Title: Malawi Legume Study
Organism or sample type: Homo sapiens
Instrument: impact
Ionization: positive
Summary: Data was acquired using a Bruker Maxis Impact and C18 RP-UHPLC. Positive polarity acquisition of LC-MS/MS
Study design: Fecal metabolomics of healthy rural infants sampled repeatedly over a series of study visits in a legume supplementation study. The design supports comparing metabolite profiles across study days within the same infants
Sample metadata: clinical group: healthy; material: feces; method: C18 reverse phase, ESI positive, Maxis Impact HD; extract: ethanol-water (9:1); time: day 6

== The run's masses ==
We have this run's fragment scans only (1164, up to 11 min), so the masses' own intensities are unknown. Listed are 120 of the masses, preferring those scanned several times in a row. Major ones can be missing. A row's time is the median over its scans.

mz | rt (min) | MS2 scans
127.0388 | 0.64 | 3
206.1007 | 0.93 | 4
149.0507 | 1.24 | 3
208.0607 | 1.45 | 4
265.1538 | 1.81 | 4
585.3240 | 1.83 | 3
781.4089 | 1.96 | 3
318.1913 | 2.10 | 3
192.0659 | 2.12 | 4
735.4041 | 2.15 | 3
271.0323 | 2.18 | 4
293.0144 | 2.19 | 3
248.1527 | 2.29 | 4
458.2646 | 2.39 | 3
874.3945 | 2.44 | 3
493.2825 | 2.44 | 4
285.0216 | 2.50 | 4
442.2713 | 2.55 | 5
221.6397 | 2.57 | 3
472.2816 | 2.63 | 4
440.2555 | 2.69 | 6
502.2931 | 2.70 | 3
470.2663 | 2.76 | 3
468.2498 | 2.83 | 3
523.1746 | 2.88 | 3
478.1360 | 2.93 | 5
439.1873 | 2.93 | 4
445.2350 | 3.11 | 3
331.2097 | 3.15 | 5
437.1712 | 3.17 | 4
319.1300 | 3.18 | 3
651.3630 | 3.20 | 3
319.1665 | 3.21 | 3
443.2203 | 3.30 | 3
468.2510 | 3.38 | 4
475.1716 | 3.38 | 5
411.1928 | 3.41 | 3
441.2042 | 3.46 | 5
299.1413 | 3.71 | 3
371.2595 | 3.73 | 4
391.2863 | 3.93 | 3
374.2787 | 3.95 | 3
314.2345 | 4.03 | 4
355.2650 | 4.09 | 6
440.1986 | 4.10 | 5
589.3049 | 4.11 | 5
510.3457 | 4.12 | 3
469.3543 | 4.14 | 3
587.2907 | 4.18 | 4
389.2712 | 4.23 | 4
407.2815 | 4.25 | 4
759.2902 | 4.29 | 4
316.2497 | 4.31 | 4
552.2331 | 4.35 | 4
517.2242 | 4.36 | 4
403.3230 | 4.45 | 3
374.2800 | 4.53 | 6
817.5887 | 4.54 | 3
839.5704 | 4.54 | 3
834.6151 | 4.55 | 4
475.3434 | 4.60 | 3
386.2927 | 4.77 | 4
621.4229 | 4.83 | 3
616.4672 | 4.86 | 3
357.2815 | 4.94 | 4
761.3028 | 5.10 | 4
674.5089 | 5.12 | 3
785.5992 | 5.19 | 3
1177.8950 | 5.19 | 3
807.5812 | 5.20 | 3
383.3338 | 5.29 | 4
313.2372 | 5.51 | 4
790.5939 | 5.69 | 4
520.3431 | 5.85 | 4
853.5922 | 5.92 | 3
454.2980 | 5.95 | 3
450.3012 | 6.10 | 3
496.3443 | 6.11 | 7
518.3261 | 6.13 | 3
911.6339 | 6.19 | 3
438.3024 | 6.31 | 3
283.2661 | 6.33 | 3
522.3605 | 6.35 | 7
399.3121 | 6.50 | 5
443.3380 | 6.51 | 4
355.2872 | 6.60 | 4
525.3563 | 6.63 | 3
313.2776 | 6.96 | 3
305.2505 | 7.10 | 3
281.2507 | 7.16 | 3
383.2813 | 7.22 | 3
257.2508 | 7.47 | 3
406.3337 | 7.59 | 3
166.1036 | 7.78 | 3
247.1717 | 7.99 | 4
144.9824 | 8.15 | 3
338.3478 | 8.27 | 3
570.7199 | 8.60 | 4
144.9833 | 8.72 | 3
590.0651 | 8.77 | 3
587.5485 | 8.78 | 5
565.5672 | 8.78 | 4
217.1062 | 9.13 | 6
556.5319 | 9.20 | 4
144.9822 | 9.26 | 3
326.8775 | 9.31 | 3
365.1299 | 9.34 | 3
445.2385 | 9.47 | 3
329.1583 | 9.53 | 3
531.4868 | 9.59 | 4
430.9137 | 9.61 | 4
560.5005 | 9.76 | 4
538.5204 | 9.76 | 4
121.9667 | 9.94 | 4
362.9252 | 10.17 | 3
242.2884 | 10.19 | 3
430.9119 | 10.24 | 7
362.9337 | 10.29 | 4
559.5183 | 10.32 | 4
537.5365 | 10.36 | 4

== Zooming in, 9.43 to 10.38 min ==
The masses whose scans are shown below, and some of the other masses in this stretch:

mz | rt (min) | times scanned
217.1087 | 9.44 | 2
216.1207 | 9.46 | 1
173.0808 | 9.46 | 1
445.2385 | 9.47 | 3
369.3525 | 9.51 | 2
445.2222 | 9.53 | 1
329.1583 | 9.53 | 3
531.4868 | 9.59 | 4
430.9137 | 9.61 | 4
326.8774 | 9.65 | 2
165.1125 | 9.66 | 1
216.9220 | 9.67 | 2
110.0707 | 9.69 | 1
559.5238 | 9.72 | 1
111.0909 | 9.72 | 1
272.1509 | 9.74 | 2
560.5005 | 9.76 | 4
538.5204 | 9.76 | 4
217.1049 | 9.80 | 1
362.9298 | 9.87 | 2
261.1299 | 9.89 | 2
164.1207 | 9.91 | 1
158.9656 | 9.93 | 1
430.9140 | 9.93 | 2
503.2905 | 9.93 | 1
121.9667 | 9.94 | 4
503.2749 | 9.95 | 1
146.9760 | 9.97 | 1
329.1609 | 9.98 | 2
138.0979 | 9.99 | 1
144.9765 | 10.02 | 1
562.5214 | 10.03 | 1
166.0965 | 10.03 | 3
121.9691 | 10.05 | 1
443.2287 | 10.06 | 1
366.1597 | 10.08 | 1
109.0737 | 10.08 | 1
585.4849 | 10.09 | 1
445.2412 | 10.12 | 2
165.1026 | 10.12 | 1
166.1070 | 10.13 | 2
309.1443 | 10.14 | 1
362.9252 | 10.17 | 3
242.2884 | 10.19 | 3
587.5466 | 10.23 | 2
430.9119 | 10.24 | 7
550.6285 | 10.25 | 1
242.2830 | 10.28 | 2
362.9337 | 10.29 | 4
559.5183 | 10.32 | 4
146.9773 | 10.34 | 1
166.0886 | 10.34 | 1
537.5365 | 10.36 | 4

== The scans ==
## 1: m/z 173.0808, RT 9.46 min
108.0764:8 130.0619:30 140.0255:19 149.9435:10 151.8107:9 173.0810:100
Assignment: Best ion formula, uncertain: C8H13O4+.

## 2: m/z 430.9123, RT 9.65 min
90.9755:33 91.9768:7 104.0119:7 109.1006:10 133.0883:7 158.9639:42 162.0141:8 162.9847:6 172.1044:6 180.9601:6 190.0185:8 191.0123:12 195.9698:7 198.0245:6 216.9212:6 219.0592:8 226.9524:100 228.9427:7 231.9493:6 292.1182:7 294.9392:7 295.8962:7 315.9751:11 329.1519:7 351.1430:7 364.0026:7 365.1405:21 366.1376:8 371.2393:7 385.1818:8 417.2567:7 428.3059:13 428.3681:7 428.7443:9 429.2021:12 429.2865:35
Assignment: Likely salt cluster ion. A better scan would help confirm this.

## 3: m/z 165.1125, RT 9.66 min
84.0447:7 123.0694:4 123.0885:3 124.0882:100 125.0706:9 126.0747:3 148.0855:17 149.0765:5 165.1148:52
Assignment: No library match. Tentative formulas, best first: C8H13N4+ 0.67. Losses from the precursor: NH3 to 148.0855.

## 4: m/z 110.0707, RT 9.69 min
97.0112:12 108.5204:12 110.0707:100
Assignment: Best ion formula, uncertain: C5H8N3+. A better scan would help confirm this.

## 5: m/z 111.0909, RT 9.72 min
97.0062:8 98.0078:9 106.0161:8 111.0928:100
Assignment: Best ion formula, uncertain: C6H11N2+. A better scan would help confirm this.

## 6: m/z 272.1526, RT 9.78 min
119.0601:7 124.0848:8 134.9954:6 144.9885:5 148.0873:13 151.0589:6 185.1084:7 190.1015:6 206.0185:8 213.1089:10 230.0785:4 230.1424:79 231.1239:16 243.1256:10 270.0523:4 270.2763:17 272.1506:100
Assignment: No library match. No confident formula. Losses from the precursor: C2H2O to 230.1424.

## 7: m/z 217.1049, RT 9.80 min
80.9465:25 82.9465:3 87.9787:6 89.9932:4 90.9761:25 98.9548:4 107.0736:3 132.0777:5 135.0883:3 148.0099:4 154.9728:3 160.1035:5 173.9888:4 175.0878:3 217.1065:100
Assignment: Likely inorganic or metal-containing ion. A better scan would help confirm this.

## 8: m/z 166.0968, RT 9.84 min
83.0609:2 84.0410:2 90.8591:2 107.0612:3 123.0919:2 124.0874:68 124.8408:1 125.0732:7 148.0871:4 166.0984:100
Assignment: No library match. Tentative formulas, best first: C8H12N3O+ 0.78. If right, neutral C8H11N3O, [M+H]+. If C8H12N3O+: peaks explained: 148.0871 C8H10N3+, 124.0874 C6H10N3+, 107.0612 C6H7N2+.

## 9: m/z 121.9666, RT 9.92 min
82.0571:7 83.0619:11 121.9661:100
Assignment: Likely inorganic or metal-containing ion. A better scan would help confirm this.

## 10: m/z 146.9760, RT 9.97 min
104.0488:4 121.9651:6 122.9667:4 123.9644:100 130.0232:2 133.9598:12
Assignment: Likely inorganic or metal-containing ion.

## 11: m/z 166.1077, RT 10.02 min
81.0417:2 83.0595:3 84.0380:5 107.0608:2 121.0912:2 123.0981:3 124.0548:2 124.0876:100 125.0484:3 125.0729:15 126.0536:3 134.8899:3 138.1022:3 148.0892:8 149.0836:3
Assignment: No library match. No confident formula.

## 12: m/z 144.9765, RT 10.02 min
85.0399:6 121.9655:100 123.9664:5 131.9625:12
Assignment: Likely inorganic or metal-containing ion.

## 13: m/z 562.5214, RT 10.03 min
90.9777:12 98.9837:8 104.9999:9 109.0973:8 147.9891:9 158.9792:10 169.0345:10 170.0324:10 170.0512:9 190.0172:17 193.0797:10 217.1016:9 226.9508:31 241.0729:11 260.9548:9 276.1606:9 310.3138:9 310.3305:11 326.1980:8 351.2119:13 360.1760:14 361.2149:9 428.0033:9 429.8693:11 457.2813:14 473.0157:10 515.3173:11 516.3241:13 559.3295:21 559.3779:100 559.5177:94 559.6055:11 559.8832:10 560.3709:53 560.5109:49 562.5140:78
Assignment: Best ion formula, uncertain: C36H68NO3+. A better scan would help confirm this. Much of the strong signal is not assigned to this ion.

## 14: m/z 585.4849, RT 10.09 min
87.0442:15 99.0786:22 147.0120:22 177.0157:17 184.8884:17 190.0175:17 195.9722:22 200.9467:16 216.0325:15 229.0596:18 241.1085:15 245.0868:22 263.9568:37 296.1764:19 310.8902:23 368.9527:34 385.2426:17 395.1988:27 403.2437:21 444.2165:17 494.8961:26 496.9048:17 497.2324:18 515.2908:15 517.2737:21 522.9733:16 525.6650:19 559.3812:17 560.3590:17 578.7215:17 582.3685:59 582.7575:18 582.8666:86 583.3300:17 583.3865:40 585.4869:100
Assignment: Best ion formula, uncertain: C36H66NaO4+. A better scan would help confirm this. Much of the strong signal is not assigned to this ion.

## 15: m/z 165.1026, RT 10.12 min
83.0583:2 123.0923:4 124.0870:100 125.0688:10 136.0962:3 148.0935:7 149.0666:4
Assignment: Best ion formula, uncertain: C9H13N2O+. Another ion of the same compound would help confirm this.

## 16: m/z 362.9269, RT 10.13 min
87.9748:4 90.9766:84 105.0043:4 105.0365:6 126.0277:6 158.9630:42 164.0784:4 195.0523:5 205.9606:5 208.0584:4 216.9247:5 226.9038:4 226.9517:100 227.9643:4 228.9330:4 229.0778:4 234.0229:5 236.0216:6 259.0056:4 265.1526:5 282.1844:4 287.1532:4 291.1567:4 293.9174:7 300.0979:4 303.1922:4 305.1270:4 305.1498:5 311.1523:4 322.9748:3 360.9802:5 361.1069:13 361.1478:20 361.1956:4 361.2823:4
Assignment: Likely salt cluster ion.

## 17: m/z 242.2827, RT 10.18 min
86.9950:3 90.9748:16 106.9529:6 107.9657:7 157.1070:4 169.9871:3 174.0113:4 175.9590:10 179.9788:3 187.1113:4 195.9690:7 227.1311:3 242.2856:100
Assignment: Best ion formula, uncertain: C16H36N+. A better scan would help confirm this.

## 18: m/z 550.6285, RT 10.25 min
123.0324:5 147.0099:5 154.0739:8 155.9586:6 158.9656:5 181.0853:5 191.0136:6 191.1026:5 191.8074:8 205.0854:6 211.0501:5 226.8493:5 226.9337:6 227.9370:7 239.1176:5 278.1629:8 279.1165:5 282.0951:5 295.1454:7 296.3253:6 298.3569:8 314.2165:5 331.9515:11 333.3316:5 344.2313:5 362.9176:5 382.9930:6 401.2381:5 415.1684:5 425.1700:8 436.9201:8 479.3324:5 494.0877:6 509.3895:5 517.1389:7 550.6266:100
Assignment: Best ion formula, uncertain: C38H80N+.

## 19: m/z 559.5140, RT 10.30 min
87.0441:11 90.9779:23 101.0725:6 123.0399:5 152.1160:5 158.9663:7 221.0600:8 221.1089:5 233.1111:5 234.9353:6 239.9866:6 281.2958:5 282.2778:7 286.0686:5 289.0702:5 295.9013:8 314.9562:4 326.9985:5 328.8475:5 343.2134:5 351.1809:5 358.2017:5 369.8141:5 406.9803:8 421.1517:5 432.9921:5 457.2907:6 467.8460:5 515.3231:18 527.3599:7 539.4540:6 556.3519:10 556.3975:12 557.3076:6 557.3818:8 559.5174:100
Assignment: Best ion formula, uncertain: C34H68N2NaO2+. Another ion of the same compound would help confirm this.

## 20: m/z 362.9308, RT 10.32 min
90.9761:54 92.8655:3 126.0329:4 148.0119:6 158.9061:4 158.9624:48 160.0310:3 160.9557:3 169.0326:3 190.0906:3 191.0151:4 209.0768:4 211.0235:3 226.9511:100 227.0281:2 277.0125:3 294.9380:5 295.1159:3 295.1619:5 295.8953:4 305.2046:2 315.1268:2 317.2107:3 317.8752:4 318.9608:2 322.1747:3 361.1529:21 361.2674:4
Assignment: Likely inorganic or metal-containing ion.

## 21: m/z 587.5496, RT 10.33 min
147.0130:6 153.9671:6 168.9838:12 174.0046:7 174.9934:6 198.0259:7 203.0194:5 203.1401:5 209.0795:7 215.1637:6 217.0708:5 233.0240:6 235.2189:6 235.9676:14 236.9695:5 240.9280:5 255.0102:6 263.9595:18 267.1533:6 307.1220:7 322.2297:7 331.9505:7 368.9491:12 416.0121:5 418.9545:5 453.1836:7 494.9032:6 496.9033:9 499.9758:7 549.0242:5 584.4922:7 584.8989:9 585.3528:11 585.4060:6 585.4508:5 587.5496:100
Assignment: Best ion formula, uncertain: C36H72N2NaO2+. Another ion of the same compound would help confirm this.

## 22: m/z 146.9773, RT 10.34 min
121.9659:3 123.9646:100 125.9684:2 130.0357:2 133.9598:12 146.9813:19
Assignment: Likely inorganic or metal-containing ion.

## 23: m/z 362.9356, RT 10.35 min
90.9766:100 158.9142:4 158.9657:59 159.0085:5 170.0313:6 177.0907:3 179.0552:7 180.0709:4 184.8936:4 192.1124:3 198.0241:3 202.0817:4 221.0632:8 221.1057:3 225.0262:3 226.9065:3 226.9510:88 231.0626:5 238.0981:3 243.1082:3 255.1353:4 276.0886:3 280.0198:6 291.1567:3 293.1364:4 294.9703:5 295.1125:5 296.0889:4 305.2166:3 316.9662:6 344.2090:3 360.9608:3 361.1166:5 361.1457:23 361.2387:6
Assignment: Likely inorganic or metal-containing ion.

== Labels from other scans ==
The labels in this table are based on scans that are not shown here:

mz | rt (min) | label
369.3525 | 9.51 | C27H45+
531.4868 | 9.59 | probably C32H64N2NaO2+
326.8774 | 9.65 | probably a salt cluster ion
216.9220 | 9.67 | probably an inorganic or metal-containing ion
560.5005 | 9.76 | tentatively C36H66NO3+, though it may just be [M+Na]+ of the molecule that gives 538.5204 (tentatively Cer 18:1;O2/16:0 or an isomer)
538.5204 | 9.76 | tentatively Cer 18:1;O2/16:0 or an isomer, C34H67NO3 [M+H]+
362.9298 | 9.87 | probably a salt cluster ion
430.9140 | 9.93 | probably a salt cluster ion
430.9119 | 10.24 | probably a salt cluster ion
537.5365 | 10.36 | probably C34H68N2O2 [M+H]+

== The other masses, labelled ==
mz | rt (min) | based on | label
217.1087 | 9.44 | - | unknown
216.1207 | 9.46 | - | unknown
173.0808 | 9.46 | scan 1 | tentatively C8H13O4+
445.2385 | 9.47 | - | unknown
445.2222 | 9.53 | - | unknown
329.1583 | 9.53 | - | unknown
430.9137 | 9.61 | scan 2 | probably a salt cluster ion
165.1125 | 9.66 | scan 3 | unknown
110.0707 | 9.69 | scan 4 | tentatively C5H8N3+
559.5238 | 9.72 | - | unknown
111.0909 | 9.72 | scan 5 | tentatively C6H11N2+
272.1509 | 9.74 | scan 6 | unknown
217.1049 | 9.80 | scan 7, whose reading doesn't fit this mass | unknown
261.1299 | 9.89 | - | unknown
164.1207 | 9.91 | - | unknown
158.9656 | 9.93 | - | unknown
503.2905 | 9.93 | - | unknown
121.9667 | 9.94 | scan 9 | probably an inorganic or metal-containing ion
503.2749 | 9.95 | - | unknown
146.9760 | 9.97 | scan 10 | probably an inorganic or metal-containing ion
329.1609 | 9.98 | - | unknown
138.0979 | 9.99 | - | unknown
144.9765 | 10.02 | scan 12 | probably an inorganic or metal-containing ion
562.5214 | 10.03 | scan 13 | tentatively C36H68NO3+ (the spectrum may be mixed)
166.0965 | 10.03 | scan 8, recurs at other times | unknown (perhaps background, or a peak's tail)
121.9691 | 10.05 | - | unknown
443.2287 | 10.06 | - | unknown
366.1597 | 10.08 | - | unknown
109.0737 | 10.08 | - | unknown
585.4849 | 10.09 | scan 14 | tentatively C36H66NaO4+ (the spectrum may be mixed)
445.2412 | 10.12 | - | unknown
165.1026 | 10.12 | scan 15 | tentatively C9H13N2O+
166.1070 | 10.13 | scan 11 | unknown
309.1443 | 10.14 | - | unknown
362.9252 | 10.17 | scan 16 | probably a salt cluster ion
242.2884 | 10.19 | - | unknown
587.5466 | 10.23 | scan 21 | tentatively C36H72N2NaO2+
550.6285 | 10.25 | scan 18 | tentatively C38H80N+
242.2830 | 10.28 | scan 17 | tentatively C16H36N+
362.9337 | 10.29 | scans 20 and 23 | probably an inorganic or metal-containing ion
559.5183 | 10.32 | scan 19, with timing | probably [M+Na]+ of the molecule that gives 537.5365 (C34H68N2O2)
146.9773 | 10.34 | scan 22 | probably an inorganic or metal-containing ion
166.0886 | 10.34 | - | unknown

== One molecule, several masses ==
- At 10.36 min, 2 masses probably come from one molecule, C34H68N2O2: 537.5365 [M+H]+ and 559.5183 [M+Na]+.